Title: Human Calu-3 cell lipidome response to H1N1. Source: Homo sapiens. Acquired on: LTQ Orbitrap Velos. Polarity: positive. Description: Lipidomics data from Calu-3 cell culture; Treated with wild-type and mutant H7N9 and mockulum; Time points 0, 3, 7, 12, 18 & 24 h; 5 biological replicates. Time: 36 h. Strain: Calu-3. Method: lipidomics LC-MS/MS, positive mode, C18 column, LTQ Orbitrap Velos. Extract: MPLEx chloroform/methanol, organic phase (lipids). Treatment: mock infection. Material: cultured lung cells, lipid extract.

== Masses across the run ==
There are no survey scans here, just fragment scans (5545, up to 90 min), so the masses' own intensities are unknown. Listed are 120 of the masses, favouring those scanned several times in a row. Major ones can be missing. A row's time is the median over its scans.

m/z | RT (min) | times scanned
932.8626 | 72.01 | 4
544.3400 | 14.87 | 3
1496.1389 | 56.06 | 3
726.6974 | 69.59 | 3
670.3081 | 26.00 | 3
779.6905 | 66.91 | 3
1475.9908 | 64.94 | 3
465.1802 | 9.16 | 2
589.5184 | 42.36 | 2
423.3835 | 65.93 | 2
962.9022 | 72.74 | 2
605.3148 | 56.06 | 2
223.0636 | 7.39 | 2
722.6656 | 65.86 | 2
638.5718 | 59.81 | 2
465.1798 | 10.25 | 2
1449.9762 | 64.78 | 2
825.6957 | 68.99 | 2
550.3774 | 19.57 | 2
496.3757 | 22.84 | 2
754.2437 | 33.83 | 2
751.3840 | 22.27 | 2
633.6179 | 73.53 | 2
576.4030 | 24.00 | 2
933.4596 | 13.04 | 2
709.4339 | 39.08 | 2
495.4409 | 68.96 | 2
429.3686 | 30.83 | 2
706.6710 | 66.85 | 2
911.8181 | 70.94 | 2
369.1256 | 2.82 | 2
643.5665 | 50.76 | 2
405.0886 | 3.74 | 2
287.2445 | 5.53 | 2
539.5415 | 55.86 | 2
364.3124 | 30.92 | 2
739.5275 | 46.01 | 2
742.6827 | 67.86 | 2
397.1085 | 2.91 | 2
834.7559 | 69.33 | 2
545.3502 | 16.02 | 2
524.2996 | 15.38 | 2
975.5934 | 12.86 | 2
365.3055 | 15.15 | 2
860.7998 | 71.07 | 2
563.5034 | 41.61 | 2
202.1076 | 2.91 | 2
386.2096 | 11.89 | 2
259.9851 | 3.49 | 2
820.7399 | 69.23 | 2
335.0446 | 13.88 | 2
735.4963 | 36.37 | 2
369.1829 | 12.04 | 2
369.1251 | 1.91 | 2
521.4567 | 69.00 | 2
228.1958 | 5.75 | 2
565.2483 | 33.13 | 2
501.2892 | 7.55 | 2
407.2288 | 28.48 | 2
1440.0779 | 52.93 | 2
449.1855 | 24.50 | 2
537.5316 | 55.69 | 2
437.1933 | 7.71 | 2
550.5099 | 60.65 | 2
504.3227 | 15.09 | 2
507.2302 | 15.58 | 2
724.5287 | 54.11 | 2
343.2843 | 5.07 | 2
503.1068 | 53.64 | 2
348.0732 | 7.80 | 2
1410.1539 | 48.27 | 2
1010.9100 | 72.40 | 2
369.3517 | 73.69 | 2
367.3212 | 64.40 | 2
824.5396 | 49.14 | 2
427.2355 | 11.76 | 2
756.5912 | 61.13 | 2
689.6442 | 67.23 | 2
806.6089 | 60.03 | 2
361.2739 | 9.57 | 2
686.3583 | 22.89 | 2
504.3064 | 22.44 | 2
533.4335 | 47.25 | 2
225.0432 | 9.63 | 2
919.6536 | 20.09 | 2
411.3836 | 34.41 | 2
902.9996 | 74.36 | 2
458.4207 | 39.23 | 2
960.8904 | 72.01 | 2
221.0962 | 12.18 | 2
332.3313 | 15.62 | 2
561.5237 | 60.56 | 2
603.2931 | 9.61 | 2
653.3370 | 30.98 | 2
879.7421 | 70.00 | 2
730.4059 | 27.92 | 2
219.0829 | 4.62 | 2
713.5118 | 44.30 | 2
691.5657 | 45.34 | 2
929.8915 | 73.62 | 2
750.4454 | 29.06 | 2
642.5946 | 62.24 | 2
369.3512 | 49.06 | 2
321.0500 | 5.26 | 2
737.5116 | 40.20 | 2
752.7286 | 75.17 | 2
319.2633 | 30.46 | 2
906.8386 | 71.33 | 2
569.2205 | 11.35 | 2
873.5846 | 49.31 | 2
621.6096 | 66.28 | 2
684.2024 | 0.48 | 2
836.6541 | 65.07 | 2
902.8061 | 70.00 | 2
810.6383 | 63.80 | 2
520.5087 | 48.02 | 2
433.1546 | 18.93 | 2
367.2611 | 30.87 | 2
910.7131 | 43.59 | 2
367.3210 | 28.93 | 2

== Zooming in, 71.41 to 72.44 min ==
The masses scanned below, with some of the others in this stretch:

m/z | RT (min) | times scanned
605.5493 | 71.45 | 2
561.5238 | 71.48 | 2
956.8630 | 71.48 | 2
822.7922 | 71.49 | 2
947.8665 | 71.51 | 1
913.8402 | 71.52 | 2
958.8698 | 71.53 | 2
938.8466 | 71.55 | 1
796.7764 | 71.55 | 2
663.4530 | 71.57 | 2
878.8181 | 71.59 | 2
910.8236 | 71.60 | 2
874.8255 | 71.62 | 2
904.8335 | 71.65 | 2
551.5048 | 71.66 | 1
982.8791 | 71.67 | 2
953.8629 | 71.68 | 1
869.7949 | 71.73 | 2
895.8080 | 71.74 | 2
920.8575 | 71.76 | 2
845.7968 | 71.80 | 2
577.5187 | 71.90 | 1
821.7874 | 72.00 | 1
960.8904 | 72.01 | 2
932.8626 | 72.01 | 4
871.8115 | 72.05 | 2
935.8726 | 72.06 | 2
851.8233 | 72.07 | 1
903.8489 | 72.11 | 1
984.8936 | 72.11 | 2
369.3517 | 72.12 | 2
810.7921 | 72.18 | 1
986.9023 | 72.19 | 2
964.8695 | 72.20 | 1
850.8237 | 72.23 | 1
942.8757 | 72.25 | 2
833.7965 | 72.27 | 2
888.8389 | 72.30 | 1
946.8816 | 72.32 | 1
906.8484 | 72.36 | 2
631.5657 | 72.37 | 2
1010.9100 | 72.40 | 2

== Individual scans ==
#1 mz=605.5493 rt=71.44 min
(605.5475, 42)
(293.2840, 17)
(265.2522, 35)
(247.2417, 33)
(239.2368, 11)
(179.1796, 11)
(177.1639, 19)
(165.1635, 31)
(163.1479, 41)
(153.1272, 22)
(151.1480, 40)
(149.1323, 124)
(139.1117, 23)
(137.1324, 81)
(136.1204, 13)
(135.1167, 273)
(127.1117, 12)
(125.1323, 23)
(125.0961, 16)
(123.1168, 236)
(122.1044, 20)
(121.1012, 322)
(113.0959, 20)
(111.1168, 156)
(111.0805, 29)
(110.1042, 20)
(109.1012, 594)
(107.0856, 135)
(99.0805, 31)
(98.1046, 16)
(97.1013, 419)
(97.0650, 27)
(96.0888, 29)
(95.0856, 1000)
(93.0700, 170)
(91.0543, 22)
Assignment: C39H73O4+; most likely C39H74O5 as [M+H-H2O]+. No structure assigned. Class: Glycerolipids.
Peak assignments: 605.5475: C39H73O4+ (precursor) | 163.1479: C12H19+ | 149.1323: C11H17+ | 137.1324: C10H17+ | 135.1167: C10H15+ | 123.1168: C9H15+ | 121.1012: C9H13+ | 111.1168: C8H15+ | 109.1012: C8H13+ | 107.0856: C8H11+ | 97.1013: C7H13+ | 95.0856: C7H11+ | 93.0700: C7H9+

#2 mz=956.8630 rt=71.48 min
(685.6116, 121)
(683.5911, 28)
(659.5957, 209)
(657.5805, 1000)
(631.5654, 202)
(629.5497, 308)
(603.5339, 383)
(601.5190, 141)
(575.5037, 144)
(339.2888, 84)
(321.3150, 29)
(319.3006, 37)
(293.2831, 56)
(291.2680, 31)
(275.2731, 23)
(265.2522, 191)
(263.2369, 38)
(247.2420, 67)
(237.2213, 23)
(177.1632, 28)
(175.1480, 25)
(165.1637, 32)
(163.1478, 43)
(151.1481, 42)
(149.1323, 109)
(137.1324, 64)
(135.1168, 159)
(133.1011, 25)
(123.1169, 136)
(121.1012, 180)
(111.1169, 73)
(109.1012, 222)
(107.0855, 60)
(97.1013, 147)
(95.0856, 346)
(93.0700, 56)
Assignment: Lipid: TG 58:4 (C61H110O6, [M+NH4]+).
Peak assignments: 685.6116: C45H81O4+ | 659.5957: C43H79O4+ | 657.5805: C43H77O4+ | 631.5654: C41H75O4+ | 629.5497: C41H73O4+ | 603.5339: C39H71O4+ | 601.5190: C39H69O4+ | 575.5037: C37H67O4+ | 339.2888: C21H39O3+ | 293.2831: C20H37O+ | 265.2522: C18H33O+ | 247.2420: C18H31+ | 163.1478: C12H19+ | 151.1481: C11H19+ | 149.1323: C11H17+ | 137.1324: C10H17+ | 135.1168: C10H15+ | 123.1169: C9H15+ | 121.1012: C9H13+ | 111.1169: C8H15+ | 109.1012: C8H13+ | 107.0855: C8H11+ | 97.1013: C7H13+ | 95.0856: C7H11+ | 93.0700: C7H9+

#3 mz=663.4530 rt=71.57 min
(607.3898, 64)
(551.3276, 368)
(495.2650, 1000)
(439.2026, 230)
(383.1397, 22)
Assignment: Level 2: Tris(2,4-di-tert-butylphenyl)phosphate | C42H63O4P | [M+H]+ | CC(C)(C)c1ccc(OP(=O)(Oc2ccc(C(C)(C)C)cc2C(C)(C)C)Oc2ccc(C(C)(C)C)cc2C(C)(C)C)c(C(C)(C)C)c1 Regioisomers cannot be ruled out by MS2.
Peak assignments: 607.3898: C38H56O4P+ | 551.3276: C34H48O4P+ | 495.2650: C30H40O4P+ | 439.2026: C26H32O4P+ | 383.1397: C22H24O4P+

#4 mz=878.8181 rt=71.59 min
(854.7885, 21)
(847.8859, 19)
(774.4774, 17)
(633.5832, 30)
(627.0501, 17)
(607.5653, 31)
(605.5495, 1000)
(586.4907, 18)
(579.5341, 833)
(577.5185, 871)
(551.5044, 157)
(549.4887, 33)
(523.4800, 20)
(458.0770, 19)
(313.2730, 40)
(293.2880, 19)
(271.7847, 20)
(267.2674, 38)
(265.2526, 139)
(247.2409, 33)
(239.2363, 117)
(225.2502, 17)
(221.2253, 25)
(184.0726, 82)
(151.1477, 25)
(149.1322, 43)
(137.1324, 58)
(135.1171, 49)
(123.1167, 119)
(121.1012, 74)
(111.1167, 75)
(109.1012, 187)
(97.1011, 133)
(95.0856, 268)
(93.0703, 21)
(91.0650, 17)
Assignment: Level 3: TG 52:1 | C55H104O6 | [M+NH4]+.
Peak assignments: 605.5495: C39H73O4+ | 579.5341: C37H71O4+ | 577.5185: C37H69O4+ | 551.5044: C35H67O4+ | 265.2526: C18H33O+ | 239.2363: C16H31O+ | 149.1322: C11H17+ | 137.1324: C10H17+ | 135.1171: C10H15+ | 123.1167: C9H15+ | 121.1012: C9H13+ | 111.1167: C8H15+ | 109.1012: C8H13+ | 97.1011: C7H13+ | 95.0856: C7H11+

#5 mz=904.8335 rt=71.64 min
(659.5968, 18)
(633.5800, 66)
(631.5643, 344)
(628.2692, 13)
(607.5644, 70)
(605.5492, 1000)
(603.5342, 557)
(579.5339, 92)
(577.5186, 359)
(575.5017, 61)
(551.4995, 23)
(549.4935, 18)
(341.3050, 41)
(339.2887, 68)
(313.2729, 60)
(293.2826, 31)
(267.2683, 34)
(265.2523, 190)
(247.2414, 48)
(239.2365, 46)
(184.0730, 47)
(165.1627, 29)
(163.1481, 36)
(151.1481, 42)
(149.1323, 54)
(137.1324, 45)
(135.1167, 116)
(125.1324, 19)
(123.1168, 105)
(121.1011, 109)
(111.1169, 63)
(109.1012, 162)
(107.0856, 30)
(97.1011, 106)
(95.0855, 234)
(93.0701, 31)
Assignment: triacylglycerol; TG 54:2; C57H106O6; [M+NH4]+. Sum composition; the individual chains are not resolved.
Peak assignments: 633.5800: C41H77O4+ | 631.5643: C41H75O4+ | 607.5644: C39H75O4+ | 605.5492: C39H73O4+ | 603.5342: C39H71O4+ | 579.5339: C37H71O4+ | 577.5186: C37H69O4+ | 575.5017: C37H67O4+ | 341.3050: C21H41O3+ | 339.2887: C21H39O3+ | 313.2729: C19H37O3+ | 265.2523: C18H33O+ | 247.2414: C18H31+ | 239.2365: C16H31O+ | 151.1481: C11H19+ | 149.1323: C11H17+ | 137.1324: C10H17+ | 135.1167: C10H15+ | 123.1168: C9H15+ | 121.1011: C9H13+ | 111.1169: C8H15+ | 109.1012: C8H13+ | 97.1011: C7H13+ | 95.0855: C7H11+

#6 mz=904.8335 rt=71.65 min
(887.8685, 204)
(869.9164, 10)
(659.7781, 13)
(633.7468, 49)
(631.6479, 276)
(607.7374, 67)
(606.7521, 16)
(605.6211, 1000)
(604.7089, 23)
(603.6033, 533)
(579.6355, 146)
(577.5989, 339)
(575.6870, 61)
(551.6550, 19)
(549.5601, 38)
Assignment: Ion formula probably C57H110NO6+.

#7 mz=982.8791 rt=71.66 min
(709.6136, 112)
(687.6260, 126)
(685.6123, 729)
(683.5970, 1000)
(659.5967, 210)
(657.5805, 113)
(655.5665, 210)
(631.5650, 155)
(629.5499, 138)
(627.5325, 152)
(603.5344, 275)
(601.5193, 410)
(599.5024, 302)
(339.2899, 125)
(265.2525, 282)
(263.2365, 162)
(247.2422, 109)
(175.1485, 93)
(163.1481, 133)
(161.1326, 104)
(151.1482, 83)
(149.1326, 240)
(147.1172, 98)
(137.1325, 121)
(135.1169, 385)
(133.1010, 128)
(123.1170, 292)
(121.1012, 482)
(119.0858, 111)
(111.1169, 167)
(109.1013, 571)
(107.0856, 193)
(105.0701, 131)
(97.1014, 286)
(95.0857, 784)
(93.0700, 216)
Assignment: triacylglycerol; TG 60:5; C63H112O6; [M+NH4]+. Only the total of carbons and double bonds is known.
Peak assignments: 709.6136: C47H81O4+ | 687.6260: C45H83O4+ | 685.6123: C45H81O4+ | 683.5970: C45H79O4+ | 659.5967: C43H79O4+ | 657.5805: C43H77O4+ | 655.5665: C43H75O4+ | 631.5650: C41H75O4+ | 629.5499: C41H73O4+ | 627.5325: C41H71O4+ | 603.5344: C39H71O4+ | 601.5193: C39H69O4+ | 599.5024: C39H67O4+ | 339.2899: C21H39O3+ | 265.2525: C18H33O+ | 263.2365: C18H31O+ | 247.2422: C18H31+ | 175.1485: C13H19+ | 163.1481: C12H19+ | 161.1326: C12H17+ | 151.1482: C11H19+ | 149.1326: C11H17+ | 147.1172: C11H15+ | 137.1325: C10H17+ | 135.1169: C10H15+ | 133.1010: C10H13+ | 123.1170: C9H15+ | 121.1012: C9H13+ | 119.0858: C9H11+ | 111.1169: C8H15+ | 109.1013: C8H13+ | 107.0856: C8H11+ | 105.0701: C8H9+ | 97.1014: C7H13+ | 95.0857: C7H11+ | 93.0700: C7H9+

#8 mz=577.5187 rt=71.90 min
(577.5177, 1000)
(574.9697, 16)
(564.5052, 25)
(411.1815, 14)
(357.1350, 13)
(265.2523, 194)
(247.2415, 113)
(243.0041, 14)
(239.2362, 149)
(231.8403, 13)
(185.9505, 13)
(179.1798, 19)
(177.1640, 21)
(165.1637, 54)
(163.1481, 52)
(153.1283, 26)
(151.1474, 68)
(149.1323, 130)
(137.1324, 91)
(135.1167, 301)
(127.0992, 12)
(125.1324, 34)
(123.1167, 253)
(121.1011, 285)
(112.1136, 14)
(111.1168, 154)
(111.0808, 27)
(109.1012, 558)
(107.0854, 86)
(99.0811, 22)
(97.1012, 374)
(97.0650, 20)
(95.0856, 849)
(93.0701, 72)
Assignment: Composition C37H69O4+; not identified further. Class: Glycerolipids.
Peak assignments: 577.5177: C37H69O4+ (precursor) | 265.2523: C18H33O+ | 247.2415: C18H31+ | 239.2362: C16H31O+ | 165.1637: C12H21+ | 163.1481: C12H19+ | 151.1474: C11H19+ | 149.1323: C11H17+ | 137.1324: C10H17+ | 135.1167: C10H15+ | 123.1167: C9H15+ | 121.1011: C9H13+ | 111.1168: C8H15+ | 109.1012: C8H13+ | 107.0854: C8H11+ | 97.1012: C7H13+ | 95.0856: C7H11+ | 93.0701: C7H9+

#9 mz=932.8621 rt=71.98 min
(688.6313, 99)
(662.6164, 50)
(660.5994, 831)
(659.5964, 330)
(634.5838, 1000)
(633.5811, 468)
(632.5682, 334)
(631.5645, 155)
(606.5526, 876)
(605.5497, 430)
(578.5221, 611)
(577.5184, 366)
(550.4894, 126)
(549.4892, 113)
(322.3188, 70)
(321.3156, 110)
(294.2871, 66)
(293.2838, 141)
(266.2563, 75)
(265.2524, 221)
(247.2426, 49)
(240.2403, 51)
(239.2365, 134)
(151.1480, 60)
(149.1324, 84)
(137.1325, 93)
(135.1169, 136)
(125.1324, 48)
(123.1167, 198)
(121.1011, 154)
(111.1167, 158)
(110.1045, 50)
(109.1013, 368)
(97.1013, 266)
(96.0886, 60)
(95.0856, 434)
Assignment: Level 3: TG 56:2 | C59H110O6 | [M+NH4]+. Sum composition; the individual chains are not resolved.
Peak assignments: 659.5964: C43H79O4+ | 633.5811: C41H77O4+ | 631.5645: C41H75O4+ | 605.5497: C39H73O4+ | 577.5184: C37H69O4+ | 549.4892: C35H65O4+ | 321.3156: C22H41O+ | 293.2838: C20H37O+ | 265.2524: C18H33O+ | 247.2426: C18H31+ | 239.2365: C16H31O+ | 151.1480: C11H19+ | 149.1324: C11H17+ | 137.1325: C10H17+ | 135.1169: C10H15+ | 125.1324: C9H17+ | 123.1167: C9H15+ | 121.1011: C9H13+ | 111.1167: C8H15+ | 109.1013: C8H13+ | 97.1013: C7H13+ | 95.0856: C7H11+

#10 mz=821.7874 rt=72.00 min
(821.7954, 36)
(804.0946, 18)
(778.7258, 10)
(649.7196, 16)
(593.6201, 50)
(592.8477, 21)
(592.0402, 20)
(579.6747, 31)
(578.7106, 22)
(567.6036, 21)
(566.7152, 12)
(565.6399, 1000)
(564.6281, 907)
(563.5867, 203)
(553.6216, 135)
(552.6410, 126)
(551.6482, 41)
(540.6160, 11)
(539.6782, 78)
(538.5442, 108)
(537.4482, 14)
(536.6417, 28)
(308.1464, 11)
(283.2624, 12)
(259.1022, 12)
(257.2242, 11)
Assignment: Ion formula probably C53H103O5+. What was isolated is the M+2 isotope of that ion.

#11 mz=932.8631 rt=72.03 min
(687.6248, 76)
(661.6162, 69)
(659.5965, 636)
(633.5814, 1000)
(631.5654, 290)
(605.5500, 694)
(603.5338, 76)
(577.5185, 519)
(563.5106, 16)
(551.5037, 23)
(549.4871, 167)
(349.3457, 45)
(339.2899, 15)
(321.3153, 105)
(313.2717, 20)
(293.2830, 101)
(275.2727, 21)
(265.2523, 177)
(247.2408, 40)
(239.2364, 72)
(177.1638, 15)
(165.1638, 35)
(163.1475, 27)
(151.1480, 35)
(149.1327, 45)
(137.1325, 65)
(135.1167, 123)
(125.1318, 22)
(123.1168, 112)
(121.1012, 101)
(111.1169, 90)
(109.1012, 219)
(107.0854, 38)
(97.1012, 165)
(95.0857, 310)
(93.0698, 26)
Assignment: Level 3: TG 56:2 | C59H110O6 | [M+NH4]+. Sum composition; the individual chains are not resolved.
Peak assignments: 659.5965: C43H79O4+ | 633.5814: C41H77O4+ | 631.5654: C41H75O4+ | 605.5500: C39H73O4+ | 603.5338: C39H71O4+ | 577.5185: C37H69O4+ | 549.4871: C35H65O4+ | 349.3457: C24H45O+ | 321.3153: C22H41O+ | 293.2830: C20H37O+ | 265.2523: C18H33O+ | 239.2364: C16H31O+ | 149.1327: C11H17+ | 137.1325: C10H17+ | 135.1167: C10H15+ | 123.1168: C9H15+ | 121.1012: C9H13+ | 111.1169: C8H15+ | 109.1012: C8H13+ | 97.1012: C7H13+ | 95.0857: C7H11+

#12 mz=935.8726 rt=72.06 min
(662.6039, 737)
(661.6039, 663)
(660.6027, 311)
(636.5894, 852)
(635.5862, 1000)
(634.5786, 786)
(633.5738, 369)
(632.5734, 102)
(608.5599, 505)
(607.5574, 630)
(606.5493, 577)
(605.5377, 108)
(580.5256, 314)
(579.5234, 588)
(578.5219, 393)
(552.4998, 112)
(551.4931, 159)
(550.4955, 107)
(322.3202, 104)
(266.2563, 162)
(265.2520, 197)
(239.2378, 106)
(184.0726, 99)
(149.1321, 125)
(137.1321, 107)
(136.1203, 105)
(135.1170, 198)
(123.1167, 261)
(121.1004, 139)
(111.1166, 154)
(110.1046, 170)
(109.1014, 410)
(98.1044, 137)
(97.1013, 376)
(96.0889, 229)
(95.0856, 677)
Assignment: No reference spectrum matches. No confident formula. Fragments with one fitting formula: 149.1321 C11H17+, 137.1321 C10H17+, 135.1170 C10H15+, 123.1167 C9H15+, 111.1166 C8H15+, 109.1014 C8H13+, 97.1013 C7H13+, 95.0856 C7H11+.

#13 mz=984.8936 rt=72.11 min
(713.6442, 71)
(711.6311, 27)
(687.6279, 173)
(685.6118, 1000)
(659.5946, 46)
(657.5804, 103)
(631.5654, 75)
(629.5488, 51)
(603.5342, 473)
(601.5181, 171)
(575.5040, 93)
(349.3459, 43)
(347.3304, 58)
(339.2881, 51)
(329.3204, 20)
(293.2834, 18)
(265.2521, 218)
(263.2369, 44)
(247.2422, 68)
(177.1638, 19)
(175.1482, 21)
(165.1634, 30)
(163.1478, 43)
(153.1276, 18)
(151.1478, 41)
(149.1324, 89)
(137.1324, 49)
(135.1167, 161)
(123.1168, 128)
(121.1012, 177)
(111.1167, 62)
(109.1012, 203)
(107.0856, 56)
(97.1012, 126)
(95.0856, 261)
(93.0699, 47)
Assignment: Level 3: TG 60:4 | C63H114O6 | [M+NH4]+.
Peak assignments: 713.6442: C47H85O4+ | 687.6279: C45H83O4+ | 685.6118: C45H81O4+ | 659.5946: C43H79O4+ | 657.5804: C43H77O4+ | 631.5654: C41H75O4+ | 629.5488: C41H73O4+ | 603.5342: C39H71O4+ | 601.5181: C39H69O4+ | 575.5040: C37H67O4+ | 349.3459: C24H45O+ | 347.3304: C24H43O+ | 339.2881: C21H39O3+ | 265.2521: C18H33O+ | 263.2369: C18H31O+ | 247.2422: C18H31+ | 163.1478: C12H19+ | 151.1478: C11H19+ | 149.1324: C11H17+ | 137.1324: C10H17+ | 135.1167: C10H15+ | 123.1168: C9H15+ | 121.1012: C9H13+ | 111.1167: C8H15+ | 109.1012: C8H13+ | 107.0856: C8H11+ | 97.1012: C7H13+ | 95.0856: C7H11+ | 93.0699: C7H9+

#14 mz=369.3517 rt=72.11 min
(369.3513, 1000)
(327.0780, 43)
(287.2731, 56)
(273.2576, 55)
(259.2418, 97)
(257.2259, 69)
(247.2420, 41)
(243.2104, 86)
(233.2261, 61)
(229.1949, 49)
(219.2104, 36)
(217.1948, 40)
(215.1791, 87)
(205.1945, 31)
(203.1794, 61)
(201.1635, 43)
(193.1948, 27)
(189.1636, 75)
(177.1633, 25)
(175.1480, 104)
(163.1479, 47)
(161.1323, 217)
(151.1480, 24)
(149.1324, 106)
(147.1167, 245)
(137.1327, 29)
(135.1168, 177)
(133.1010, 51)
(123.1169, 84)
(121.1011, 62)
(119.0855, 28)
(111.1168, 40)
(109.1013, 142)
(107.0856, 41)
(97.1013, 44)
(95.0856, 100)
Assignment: Composition C27H45+; not identified further. Class: Steroids and steroid derivatives.
Peak assignments: 369.3513: C27H45+ (precursor) | 287.2731: C21H35+ | 273.2576: C20H33+ | 259.2418: C19H31+ | 257.2259: C19H29+ | 247.2420: C18H31+ | 243.2104: C18H27+ | 233.2261: C17H29+ | 229.1949: C17H25+ | 219.2104: C16H27+ | 217.1948: C16H25+ | 215.1791: C16H23+ | 205.1945: C15H25+ | 203.1794: C15H23+ | 201.1635: C15H21+ | 193.1948: C14H25+ | 189.1636: C14H21+ | 177.1633: C13H21+ | 175.1480: C13H19+ | 163.1479: C12H19+ | 161.1323: C12H17+ | 151.1480: C11H19+ | 149.1324: C11H17+ | 147.1167: C11H15+ | 137.1327: C10H17+ | 135.1168: C10H15+ | 133.1010: C10H13+ | 123.1169: C9H15+ | 121.1011: C9H13+ | 119.0855: C9H11+ | 111.1168: C8H15+ | 109.1013: C8H13+ | 107.0856: C8H11+ | 97.1013: C7H13+ | 95.0856: C7H11+

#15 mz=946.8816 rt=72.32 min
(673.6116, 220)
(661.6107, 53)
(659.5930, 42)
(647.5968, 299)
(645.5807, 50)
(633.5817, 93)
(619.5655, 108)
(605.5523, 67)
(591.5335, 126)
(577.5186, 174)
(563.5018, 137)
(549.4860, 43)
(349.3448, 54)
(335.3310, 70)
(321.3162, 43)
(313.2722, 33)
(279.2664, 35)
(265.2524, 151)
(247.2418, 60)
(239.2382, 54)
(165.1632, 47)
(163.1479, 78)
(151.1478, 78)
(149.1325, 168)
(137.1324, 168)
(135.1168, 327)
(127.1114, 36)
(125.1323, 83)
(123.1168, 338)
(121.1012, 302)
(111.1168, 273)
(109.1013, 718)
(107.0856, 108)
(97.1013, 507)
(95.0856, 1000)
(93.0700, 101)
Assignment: [M+NH4]+ of TG 57:2, C60H112O6 (rule-based lipid annotation). Only the total of carbons and double bonds is known.
Peak assignments: 673.6116: C44H81O4+ | 661.6107: C43H81O4+ | 647.5968: C42H79O4+ | 645.5807: C42H77O4+ | 633.5817: C41H77O4+ | 619.5655: C40H75O4+ | 605.5523: C39H73O4+ | 591.5335: C38H71O4+ | 577.5186: C37H69O4+ | 563.5018: C36H67O4+ | 549.4860: C35H65O4+ | 335.3310: C23H43O+ | 321.3162: C22H41O+ | 265.2524: C18H33O+ | 247.2418: C18H31+ | 165.1632: C12H21+ | 163.1479: C12H19+ | 151.1478: C11H19+ | 149.1325: C11H17+ | 137.1324: C10H17+ | 135.1168: C10H15+ | 125.1323: C9H17+ | 123.1168: C9H15+ | 121.1012: C9H13+ | 111.1168: C8H15+ | 109.1013: C8H13+ | 107.0856: C8H11+ | 97.1013: C7H13+ | 95.0856: C7H11+ | 93.0700: C7H9+

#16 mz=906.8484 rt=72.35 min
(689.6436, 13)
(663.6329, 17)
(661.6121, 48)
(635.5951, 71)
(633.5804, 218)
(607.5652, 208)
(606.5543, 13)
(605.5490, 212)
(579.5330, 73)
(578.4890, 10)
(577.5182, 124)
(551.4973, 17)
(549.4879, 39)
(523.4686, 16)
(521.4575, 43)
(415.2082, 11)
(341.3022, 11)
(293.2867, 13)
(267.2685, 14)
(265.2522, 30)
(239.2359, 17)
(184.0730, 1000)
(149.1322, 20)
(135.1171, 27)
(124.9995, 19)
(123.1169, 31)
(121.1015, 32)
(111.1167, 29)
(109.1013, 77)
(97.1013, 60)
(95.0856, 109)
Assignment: [M+NH4]+ of TG 54:1, C57H108O6 (rule-based lipid annotation).
Peak assignments: 661.6121: C43H81O4+ | 635.5951: C41H79O4+ | 633.5804: C41H77O4+ | 607.5652: C39H75O4+ | 605.5490: C39H73O4+ | 579.5330: C37H71O4+ | 577.5182: C37H69O4+ | 521.4575: C33H61O4+ | 109.1013: C8H13+ | 97.1013: C7H13+ | 95.0856: C7H11+

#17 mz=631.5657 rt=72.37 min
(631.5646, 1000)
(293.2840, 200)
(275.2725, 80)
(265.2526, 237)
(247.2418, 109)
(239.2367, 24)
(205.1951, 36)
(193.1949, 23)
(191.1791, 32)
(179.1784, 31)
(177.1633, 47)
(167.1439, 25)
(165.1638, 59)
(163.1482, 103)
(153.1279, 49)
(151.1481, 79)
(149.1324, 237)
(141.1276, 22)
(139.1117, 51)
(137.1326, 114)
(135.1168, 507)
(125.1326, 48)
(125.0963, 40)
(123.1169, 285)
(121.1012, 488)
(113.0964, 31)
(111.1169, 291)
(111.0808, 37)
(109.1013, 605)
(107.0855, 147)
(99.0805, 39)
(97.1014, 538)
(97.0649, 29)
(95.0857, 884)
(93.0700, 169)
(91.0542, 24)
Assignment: Ion formula probably C41H75O4+.
Peak assignments: 631.5646: C41H75O4+ (precursor) | 293.2840: C20H37O+ | 275.2725: C20H35+ | 265.2526: C18H33O+ | 247.2418: C18H31+ | 205.1951: C15H25+ | 177.1633: C13H21+ | 165.1638: C12H21+ | 163.1482: C12H19+ | 153.1279: C10H17O+ | 151.1481: C11H19+ | 149.1324: C11H17+ | 139.1117: C9H15O+ | 137.1326: C10H17+ | 135.1168: C10H15+ | 125.1326: C9H17+ | 125.0963: C8H13O+ | 123.1169: C9H15+ | 121.1012: C9H13+ | 111.1169: C8H15+ | 111.0808: C7H11O+ | 109.1013: C8H13+ | 107.0855: C8H11+ | 99.0805: C6H11O+ | 97.1014: C7H13+ | 95.0857: C7H11+ | 93.0700: C7H9+

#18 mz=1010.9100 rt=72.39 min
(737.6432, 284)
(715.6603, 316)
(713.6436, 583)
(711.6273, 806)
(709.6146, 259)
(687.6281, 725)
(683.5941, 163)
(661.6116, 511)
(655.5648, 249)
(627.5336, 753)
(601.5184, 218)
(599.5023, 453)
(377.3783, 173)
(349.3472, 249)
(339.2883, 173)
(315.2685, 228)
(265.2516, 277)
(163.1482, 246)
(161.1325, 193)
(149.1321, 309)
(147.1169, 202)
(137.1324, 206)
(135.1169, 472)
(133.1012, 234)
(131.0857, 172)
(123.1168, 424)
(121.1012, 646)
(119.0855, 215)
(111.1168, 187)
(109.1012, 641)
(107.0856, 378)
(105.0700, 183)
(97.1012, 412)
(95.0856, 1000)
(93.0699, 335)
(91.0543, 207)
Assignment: Level 3: TG 62:5 | C65H116O6 | [M+NH4]+.
Peak assignments: 737.6432: C49H85O4+ | 715.6603: C47H87O4+ | 713.6436: C47H85O4+ | 711.6273: C47H83O4+ | 709.6146: C47H81O4+ | 687.6281: C45H83O4+ | 661.6116: C43H81O4+ | 655.5648: C43H75O4+ | 627.5336: C41H71O4+ | 601.5184: C39H69O4+ | 599.5023: C39H67O4+ | 377.3783: C26H49O+ | 349.3472: C24H45O+ | 339.2883: C21H39O3+ | 315.2685: C22H35O+ | 265.2516: C18H33O+ | 163.1482: C12H19+ | 161.1325: C12H17+ | 149.1321: C11H17+ | 147.1169: C11H15+ | 137.1324: C10H17+ | 135.1169: C10H15+ | 133.1012: C10H13+ | 131.0857: C10H11+ | 123.1168: C9H15+ | 121.1012: C9H13+ | 119.0855: C9H11+ | 111.1168: C8H15+ | 109.1012: C8H13+ | 107.0856: C8H11+ | 105.0700: C8H9+ | 97.1012: C7H13+ | 95.0856: C7H11+ | 93.0699: C7H9+ | 91.0543: C7H7+

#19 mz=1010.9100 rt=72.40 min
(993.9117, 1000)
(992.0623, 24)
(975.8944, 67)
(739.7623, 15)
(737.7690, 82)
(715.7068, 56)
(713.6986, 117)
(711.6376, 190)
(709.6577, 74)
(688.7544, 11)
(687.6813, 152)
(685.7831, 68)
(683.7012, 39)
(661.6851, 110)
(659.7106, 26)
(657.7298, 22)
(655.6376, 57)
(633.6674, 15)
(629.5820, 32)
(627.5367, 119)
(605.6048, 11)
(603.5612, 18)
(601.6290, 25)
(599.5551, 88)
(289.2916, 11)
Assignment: Composition C65H120NO6+; not identified further. Class: Glycerolipids.
Peak assignments: 993.9117: C65H119NO5+• | 687.6813: C50H87+ | 661.6851: C45H89O2+ | 655.6376: C45H83O2+ | 627.5367: C41H71O4+

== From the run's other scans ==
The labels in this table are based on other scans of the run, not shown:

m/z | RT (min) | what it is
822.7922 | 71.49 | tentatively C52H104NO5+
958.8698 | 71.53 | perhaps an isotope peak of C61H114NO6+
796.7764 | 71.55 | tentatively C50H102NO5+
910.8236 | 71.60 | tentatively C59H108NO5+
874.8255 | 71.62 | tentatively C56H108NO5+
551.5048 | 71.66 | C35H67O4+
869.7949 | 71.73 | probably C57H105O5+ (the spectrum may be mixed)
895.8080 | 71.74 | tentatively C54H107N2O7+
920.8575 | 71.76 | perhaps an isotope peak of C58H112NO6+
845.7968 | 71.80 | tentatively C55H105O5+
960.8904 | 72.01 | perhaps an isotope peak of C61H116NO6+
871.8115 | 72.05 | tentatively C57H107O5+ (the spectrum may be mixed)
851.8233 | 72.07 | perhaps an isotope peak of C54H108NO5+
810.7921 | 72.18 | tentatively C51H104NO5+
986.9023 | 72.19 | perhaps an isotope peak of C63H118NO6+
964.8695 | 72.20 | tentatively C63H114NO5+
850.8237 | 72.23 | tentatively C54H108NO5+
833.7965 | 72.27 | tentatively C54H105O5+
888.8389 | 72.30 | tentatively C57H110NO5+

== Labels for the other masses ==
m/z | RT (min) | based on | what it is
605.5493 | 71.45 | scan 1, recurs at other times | probably C39H74O5 [M+H-H2O]+ (perhaps background, or a peak's tail)
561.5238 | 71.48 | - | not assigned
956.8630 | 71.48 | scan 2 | TG 58:4, C61H110O6 [M+NH4]+
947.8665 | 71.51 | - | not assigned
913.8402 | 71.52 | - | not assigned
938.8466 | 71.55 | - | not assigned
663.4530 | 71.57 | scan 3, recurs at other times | putatively Tris(2,4-di-tert-butylphenyl)phosphate, C42H63O4P [M+H]+, usually a lab contaminant (perhaps background, or a peak's tail)
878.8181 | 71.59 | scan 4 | TG 52:1, C55H104O6 [M+NH4]+
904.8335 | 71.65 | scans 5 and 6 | TG 54:2, C57H106O6 [M+NH4]+
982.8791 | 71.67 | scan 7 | TG 60:5, C63H112O6 [M+NH4]+
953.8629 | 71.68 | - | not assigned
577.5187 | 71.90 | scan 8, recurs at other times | C37H69O4+ (perhaps background, or a peak's tail)
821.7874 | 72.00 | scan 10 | perhaps an isotope peak of C53H103O5+
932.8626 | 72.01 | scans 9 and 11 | TG 56:2, C59H110O6 [M+NH4]+
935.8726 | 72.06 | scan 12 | not assigned
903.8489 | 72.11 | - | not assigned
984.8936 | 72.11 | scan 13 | TG 60:4, C63H114O6 [M+NH4]+
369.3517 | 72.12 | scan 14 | C27H45+
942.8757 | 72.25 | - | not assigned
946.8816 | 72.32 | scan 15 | TG 57:2, C60H112O6 [M+NH4]+
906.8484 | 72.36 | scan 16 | TG 54:1, C57H108O6 [M+NH4]+
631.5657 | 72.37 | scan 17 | tentatively C41H75O4+
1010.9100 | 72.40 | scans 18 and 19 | TG 62:5, C65H116O6 [M+NH4]+